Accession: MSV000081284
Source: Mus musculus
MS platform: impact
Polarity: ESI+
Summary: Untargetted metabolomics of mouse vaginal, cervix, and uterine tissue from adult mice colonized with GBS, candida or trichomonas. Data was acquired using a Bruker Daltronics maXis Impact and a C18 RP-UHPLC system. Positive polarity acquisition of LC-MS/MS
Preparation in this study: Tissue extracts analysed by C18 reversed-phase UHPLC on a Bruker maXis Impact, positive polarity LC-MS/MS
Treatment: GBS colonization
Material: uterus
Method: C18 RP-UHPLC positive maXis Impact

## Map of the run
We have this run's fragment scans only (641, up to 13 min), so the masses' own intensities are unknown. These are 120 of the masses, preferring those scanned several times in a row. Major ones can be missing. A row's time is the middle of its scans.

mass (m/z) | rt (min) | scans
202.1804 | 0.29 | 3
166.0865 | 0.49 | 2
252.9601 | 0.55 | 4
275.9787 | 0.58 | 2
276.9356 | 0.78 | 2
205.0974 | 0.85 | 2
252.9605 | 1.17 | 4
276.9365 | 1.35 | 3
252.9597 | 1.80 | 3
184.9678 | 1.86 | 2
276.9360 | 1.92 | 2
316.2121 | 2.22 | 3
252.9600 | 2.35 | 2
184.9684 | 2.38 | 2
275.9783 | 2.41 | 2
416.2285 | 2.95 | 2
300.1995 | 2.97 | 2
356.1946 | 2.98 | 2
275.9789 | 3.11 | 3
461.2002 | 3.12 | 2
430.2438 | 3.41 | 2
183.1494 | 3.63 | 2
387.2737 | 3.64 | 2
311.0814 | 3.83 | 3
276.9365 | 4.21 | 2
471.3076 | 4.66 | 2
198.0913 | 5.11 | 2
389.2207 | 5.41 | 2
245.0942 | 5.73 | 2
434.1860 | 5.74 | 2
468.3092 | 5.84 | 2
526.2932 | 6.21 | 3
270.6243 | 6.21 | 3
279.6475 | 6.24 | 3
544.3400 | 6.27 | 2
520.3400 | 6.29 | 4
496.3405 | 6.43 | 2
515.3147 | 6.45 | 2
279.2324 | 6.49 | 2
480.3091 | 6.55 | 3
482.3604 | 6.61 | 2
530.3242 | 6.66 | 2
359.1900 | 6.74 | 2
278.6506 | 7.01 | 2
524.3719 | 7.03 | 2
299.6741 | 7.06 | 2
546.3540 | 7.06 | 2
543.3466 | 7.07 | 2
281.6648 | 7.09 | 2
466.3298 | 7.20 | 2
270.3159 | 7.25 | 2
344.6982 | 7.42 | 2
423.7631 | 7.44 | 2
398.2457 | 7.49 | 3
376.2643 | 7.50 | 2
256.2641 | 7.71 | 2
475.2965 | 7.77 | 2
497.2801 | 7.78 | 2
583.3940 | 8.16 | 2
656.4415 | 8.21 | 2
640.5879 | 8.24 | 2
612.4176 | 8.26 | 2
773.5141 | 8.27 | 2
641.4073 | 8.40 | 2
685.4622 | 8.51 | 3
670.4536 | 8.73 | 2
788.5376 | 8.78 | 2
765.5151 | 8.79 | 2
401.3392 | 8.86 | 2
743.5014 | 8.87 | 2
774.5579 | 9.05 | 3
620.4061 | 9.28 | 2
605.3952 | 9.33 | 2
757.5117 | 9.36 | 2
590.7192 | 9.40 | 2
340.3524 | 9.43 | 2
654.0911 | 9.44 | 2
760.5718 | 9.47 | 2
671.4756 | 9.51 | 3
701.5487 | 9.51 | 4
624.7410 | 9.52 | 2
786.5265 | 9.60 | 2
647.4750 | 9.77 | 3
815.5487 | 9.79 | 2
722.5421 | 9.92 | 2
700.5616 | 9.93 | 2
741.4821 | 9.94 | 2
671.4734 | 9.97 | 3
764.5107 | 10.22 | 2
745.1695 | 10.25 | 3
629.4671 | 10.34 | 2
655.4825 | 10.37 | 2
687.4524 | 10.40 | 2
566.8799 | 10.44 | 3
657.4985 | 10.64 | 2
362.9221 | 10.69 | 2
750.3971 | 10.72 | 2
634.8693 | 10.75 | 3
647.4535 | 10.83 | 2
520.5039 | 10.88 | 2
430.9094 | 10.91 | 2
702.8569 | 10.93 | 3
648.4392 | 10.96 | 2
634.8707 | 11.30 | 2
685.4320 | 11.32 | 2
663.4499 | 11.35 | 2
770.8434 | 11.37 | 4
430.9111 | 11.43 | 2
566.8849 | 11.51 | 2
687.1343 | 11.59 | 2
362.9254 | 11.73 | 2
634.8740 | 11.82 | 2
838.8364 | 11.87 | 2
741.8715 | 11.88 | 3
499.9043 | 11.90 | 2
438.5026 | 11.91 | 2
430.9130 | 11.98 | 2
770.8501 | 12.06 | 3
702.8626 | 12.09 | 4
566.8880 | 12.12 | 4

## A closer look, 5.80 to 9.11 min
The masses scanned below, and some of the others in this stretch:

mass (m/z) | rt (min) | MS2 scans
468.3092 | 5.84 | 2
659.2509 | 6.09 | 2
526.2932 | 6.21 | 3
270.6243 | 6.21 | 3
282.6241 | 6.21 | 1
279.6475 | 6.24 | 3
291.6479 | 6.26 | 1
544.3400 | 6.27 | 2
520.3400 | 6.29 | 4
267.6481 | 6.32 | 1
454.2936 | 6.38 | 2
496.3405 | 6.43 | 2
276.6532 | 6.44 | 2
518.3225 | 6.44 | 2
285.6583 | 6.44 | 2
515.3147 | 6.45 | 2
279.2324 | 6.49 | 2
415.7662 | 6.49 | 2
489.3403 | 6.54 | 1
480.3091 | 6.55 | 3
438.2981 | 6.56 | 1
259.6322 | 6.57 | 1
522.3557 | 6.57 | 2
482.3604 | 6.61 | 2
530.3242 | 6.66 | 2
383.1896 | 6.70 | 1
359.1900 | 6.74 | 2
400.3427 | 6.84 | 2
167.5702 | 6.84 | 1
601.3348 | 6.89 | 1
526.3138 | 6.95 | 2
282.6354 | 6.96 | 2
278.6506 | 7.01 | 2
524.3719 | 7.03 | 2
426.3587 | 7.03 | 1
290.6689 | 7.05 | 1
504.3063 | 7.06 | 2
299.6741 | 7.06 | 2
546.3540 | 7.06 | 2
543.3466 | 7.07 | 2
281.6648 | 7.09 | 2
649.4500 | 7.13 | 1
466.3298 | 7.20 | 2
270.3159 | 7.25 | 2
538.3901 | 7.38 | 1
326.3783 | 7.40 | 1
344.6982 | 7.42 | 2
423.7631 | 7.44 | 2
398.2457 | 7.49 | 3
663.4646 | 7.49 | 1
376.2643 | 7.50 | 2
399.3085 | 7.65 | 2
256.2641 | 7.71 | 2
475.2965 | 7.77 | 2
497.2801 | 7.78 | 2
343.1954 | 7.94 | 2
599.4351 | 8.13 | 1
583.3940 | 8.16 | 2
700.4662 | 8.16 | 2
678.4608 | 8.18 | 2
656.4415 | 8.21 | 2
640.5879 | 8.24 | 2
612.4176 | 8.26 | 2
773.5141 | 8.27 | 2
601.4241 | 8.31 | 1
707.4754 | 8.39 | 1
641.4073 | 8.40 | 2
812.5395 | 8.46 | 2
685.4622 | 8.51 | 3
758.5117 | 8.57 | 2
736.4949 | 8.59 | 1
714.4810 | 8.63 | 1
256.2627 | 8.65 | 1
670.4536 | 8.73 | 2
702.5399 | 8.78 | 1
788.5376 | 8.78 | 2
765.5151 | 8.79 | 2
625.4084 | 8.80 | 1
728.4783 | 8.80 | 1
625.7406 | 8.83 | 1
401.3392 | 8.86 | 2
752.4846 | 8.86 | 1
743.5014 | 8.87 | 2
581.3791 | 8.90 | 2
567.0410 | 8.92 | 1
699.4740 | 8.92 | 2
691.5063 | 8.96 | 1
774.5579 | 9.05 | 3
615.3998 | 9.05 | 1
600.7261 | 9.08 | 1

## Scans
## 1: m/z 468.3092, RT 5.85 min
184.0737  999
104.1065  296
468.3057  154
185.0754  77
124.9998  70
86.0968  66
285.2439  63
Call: Level 3: LPC 14:0 | C22H46NO7P | [M+H]+.

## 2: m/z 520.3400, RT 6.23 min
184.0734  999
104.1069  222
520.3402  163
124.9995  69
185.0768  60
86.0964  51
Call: Lipid: LPC 18:2 (C26H50NO7P, [M+H]+).

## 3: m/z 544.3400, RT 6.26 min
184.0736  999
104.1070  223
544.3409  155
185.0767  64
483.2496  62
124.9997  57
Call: Level 3: LPC 20:4 | C28H50NO7P | [M+H]+.

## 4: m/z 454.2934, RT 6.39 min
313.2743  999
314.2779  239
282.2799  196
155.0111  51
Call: Fragments are those of a lysophosphatidylethanolamine. Mass fits LPE 16:0, C21H44NO7P, as [M+H]+.

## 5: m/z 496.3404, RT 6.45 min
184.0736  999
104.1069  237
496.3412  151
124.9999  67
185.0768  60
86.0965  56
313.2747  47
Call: Fragments are those of a lysophosphatidylcholine. Mass fits LPC 16:0, C24H50NO7P, as [M+H]+.

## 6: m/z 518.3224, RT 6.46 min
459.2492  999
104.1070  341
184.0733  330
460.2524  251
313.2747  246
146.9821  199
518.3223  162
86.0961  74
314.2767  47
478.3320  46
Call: Comes out with scan 5, and together they fit one molecule, C24H50NO7P, as [M+H]+ there and [M+Na]+ here. C24H50NO7P, [M+Na]+: LPC 16:0 or an isomer (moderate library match). Branching and the place of the chain on the backbone are not determined.

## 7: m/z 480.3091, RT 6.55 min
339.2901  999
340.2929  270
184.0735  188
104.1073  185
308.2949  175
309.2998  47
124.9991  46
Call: Composition C23H47NO7P+; not identified further. Class: Glycerophospholipids.

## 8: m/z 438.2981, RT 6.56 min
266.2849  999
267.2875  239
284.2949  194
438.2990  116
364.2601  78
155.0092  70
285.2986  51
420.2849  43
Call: [M+H]+ of LPE O-16:1, C21H44NO6P; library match, given at the level the spectrum supports. (ether lysophosphatidylethanolamine)

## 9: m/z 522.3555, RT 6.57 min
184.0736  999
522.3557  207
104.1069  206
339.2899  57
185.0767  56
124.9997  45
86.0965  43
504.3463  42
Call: Fragments are those of a lysophosphatidylcholine. Mass fits LPC 18:1, C26H52NO7P, as [M+H]+. Double-bond position and branching are not determined.

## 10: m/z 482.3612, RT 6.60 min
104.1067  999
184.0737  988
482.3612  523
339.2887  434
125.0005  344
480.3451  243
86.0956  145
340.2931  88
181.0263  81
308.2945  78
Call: C24H52NO6P, [M+H]+: LPC O-16:0 or an isomer (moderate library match).

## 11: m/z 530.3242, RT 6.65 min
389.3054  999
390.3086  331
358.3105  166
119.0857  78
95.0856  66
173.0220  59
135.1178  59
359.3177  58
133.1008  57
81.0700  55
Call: Lipid: LPE 22:4 (C27H48NO7P, [M+H]+). The chain is known only by its carbons and double bonds.

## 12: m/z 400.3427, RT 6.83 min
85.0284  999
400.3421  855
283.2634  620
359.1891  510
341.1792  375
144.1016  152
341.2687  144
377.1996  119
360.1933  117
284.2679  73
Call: CAR 16:0, C23H45NO4, [M+H]+; acylcarnitine by its class-specific fragments. Branching and the place of the chain on the backbone are not determined.

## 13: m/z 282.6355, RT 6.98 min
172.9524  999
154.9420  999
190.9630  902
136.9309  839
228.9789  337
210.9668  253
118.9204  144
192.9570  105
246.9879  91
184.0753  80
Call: Reads as inorganic or metal-containing ion.

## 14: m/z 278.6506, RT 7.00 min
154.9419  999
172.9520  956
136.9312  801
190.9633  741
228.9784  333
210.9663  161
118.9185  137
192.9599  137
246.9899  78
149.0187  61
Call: Reads as inorganic or metal-containing ion.

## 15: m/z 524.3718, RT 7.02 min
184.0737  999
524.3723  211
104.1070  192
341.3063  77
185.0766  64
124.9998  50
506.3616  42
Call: lysophosphatidylcholine; LPC 18:0; C26H54NO7P; [M+H]+.

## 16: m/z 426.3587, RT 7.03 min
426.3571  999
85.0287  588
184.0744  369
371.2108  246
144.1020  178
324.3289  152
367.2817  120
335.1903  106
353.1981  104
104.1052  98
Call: Lipid: CAR 18:1 (C25H47NO4, [M+H]+). The chain is known only by its carbons and double bonds.

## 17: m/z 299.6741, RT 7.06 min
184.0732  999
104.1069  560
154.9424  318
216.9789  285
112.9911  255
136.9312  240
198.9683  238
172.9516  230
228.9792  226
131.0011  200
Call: No confident formula. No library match.

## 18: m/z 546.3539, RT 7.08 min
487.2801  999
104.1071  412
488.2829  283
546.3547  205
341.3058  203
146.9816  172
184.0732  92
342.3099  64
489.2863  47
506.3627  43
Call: Elutes with scan 15, and together they fit one molecule, C26H54NO7P, as [M+H]+ there and [M+Na]+ here. [M+Na]+ of C26H54NO7P. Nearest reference: LPC 18:0; the fit is partial. Branching and the place of the chain on the backbone are not determined.

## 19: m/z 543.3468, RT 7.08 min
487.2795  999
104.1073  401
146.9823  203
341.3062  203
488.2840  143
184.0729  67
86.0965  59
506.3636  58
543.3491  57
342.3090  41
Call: Fragments with one fitting formula: 104.1073 C5H14NO+, 86.0965 C5H12N+. Often a marker: 104.1073 (choline); isomers are possible. No confident formula. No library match.

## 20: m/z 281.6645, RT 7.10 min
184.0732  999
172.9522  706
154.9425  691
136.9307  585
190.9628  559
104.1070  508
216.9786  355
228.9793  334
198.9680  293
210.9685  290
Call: Reads as inorganic or metal-containing ion. A better scan would help confirm this.

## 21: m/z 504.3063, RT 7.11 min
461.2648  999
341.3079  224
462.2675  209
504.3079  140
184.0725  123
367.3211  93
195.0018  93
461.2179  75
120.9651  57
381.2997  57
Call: A weak lead: LPE 18:0, C23H48NO7P, [M+Na]+. A better scan would help confirm this.

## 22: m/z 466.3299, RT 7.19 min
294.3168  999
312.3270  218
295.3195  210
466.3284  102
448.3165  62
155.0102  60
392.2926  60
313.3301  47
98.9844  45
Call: Likely formula C23H48NO6P ([M+H]+, ion C23H49NO6P+).
Chance of each structure for C23H48NO6P [M+H]+: 0.09 CCCCCCCCC=CCCCCCCCCNCCOP(=O)(O)OCC(O)CO (in silico); 0.91 not listed

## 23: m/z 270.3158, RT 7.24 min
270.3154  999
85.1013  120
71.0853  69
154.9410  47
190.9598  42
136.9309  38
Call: Composition C18H40N+; not identified further.

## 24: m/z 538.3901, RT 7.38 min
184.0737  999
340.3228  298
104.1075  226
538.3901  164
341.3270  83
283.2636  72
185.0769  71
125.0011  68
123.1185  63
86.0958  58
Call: LPC 19:0, C27H56NO7P, [M+H]+; lysophosphatidylcholine by its class-specific fragments. The spectrum gives chain length, not branching or attachment site.

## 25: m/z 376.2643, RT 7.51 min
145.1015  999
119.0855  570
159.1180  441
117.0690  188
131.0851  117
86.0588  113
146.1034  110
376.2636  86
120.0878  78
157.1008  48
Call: Composition C26H34NO+; not identified further. A better scan would help confirm this.

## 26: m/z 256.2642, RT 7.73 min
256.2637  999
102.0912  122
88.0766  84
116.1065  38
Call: [M+H]+ of C16H33NO; probably Palmitamide, CCCCCCCCCCCCCCCC(N)=O or a near isomer. Class: Fatty Acyls.

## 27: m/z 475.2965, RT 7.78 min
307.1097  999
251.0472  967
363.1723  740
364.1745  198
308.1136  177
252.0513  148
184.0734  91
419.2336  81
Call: Likely formula C28H43O4P ([M+H]+, ion C28H44O4P+). Class: Organic phosphoric acids and derivatives.

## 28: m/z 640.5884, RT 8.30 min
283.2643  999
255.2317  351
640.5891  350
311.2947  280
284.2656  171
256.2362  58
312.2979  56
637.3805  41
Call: Best ion formula, uncertain: C39H78NO5+.

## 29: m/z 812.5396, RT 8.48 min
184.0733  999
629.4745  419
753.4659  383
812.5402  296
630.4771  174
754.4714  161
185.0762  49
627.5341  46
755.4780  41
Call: Mass differences fit C3H9N to 753.4659. Best ion formula, uncertain: C42H80NNaO10P+. Class: Glycerophospholipids.

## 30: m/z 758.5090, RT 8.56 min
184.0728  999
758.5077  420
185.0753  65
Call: A weak lead: PC 36:7, C44H74NO8P, [M+H-H2O]+. A better scan would help confirm this.

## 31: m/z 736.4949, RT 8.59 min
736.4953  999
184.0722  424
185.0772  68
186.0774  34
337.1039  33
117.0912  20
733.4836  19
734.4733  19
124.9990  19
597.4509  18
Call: Best ion formula, uncertain: C41H71NO8P+. Class: Glycerophospholipids. A better scan would help confirm this.

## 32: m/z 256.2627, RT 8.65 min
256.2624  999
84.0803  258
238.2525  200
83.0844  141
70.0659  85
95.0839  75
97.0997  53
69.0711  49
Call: Likely formula C16H33NO ([M+H]+, ion C16H34NO+).

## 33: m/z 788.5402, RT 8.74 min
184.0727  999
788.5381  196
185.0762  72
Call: Probably PS 36:2, C42H78NO10P, as [M+H]+.

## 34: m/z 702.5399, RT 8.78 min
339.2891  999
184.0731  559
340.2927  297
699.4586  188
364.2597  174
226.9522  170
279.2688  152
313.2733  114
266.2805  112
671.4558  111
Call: Composition C39H77NO7P+; not identified further. A better scan would help confirm this.

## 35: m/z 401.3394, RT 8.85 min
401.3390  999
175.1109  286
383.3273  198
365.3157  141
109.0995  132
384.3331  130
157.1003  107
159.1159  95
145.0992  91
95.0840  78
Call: Mass differences fit H2O to 383.3273. No confident formula. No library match.

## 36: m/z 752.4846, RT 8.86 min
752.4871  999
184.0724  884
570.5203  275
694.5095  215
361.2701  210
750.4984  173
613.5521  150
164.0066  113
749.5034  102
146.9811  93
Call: No confident formula. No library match.

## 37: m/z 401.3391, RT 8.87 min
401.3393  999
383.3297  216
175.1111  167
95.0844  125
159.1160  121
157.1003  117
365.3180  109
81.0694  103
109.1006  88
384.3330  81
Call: Mass differences fit 2 H2O to 365.3180. Fragments with one fitting formula: 109.1006 C8H13+, 81.0694 C6H9+. No confident formula. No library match.

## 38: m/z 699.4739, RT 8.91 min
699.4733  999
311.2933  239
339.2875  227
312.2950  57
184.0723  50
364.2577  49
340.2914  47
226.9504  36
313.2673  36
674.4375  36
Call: Best ion formula, uncertain: C37H68N2O8P+. A better scan would help confirm this.

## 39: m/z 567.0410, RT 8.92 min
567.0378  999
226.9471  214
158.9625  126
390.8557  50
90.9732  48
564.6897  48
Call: Reads as inorganic or metal-containing ion.

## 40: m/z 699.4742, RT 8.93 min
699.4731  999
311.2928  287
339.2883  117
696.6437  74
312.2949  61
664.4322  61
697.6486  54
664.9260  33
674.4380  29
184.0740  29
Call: Best ion formula, uncertain: C37H68N2O8P+. A better scan would help confirm this.

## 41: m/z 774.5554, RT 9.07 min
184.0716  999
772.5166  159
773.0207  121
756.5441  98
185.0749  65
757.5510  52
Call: Best ion formula, uncertain: C42H79NO9P+. What was isolated is the M+2 isotope of that ion.

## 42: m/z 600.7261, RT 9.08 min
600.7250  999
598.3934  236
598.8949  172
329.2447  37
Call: Reads as inorganic or metal-containing ion. A better scan would help confirm this.

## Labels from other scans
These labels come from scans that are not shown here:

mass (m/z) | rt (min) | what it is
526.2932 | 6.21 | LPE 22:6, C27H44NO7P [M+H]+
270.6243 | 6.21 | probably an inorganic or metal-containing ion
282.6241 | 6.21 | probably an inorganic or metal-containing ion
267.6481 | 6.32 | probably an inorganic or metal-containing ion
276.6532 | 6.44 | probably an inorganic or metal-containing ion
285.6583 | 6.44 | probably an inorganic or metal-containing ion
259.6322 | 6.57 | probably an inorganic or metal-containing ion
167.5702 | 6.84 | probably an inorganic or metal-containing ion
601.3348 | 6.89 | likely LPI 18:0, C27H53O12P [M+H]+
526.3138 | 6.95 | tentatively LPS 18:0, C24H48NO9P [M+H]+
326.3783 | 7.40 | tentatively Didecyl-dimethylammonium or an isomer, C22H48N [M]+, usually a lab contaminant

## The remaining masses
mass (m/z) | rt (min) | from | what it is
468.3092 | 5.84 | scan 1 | LPC 14:0, C22H46NO7P [M+H]+
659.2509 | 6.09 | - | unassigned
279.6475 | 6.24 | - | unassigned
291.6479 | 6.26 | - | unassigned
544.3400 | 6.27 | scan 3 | LPC 20:4, C28H50NO7P [M+H]+
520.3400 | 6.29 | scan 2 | LPC 18:2, C26H50NO7P [M+H]+
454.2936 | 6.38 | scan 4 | LPE 16:0, C21H44NO7P [M+H]+
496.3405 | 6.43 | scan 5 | LPC 16:0, C24H50NO7P [M+H]+
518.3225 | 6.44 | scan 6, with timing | probably [M+Na]+ of the molecule that gives 496.3405 (LPC 16:0)
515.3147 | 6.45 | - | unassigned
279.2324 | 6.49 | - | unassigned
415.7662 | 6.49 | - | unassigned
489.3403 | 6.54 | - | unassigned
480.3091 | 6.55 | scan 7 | C23H47NO7P+
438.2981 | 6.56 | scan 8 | putatively LPE O-16:1, C21H44NO6P [M+H]+
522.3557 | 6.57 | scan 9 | LPC 18:1, C26H52NO7P [M+H]+
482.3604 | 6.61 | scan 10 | tentatively LPC O-16:0 or an isomer, C24H52NO6P [M+H]+
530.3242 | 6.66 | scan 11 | LPE 22:4, C27H48NO7P [M+H]+
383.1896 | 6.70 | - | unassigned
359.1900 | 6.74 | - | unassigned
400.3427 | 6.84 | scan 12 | CAR 16:0, C23H45NO4 [M+H]+
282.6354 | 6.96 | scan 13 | probably an inorganic or metal-containing ion
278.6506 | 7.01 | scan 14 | probably an inorganic or metal-containing ion
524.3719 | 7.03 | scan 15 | LPC 18:0, C26H54NO7P [M+H]+
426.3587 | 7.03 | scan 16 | CAR 18:1, C25H47NO4 [M+H]+
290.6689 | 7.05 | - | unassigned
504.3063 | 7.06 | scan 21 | tentatively LPE 18:0, C23H48NO7P [M+Na]+
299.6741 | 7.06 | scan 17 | unassigned
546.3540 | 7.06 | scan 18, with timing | probably [M+Na]+ of the molecule that gives 524.3719 (LPC 18:0)
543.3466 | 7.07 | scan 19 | unassigned
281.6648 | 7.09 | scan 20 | probably an inorganic or metal-containing ion
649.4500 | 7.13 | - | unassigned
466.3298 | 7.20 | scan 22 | probably C23H48NO6P [M+H]+
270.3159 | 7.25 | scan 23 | C18H40N+
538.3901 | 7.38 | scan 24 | LPC 19:0, C27H56NO7P [M+H]+
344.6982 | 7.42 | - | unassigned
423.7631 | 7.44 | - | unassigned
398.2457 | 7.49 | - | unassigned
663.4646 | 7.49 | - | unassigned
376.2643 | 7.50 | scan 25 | probably C26H34NO+
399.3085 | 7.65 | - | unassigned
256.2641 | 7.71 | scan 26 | likely Palmitamide or an isomer, C16H33NO [M+H]+, usually a lab contaminant
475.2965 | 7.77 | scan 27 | probably C28H43O4P [M+H]+
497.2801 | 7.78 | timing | probably [M+Na]+ of the molecule that gives 475.2965 (C28H43O4P)
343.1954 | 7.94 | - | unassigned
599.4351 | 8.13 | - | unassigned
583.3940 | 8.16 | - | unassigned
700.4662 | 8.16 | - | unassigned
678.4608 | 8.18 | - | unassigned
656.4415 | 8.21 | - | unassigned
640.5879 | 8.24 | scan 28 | tentatively C39H78NO5+
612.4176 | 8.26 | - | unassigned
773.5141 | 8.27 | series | probably a PEG-type polymer or detergent, one of a series 44.026 Da apart in neutral mass
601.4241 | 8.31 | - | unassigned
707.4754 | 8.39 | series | probably a PEG-type polymer or detergent, one of a series 44.026 Da apart in neutral mass
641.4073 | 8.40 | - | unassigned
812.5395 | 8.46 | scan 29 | tentatively C42H80NNaO10P+
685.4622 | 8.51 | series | probably a PEG-type polymer or detergent, one of a series 44.026 Da apart in neutral mass
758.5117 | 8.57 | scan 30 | tentatively PC 36:7, C44H74NO8P [M+H-H2O]+
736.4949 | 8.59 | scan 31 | tentatively C41H71NO8P+
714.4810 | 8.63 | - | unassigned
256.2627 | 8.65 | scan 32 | probably C16H33NO [M+H]+
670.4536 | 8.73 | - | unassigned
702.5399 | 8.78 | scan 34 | probably C39H77NO7P+
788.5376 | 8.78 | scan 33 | likely PS 36:2, C42H78NO10P [M+H]+
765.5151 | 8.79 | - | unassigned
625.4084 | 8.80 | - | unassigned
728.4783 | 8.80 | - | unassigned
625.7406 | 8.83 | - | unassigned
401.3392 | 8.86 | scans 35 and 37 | unassigned
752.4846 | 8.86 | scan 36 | unassigned
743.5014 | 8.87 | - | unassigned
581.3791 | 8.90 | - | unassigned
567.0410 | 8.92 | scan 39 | probably an inorganic or metal-containing ion
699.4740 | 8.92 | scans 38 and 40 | tentatively C37H68N2O8P+
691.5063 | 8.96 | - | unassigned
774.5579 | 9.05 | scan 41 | perhaps an isotope peak of C42H79NO9P+
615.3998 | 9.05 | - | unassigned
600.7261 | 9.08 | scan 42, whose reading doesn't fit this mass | unassigned

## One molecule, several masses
- At 6.43 min, 2 masses probably come from one molecule, LPC 16:0 (C24H50NO7P): 496.3405 [M+H]+ and 518.3225 [M+Na]+.
- At 7.03 min, 2 masses probably come from one molecule, LPC 18:0 (C26H54NO7P): 524.3719 [M+H]+ and 546.3540 [M+Na]+.
- At 7.77 min, 2 masses probably come from one molecule, C28H43O4P: 475.2965 [M+H]+ and 497.2801 [M+Na]+.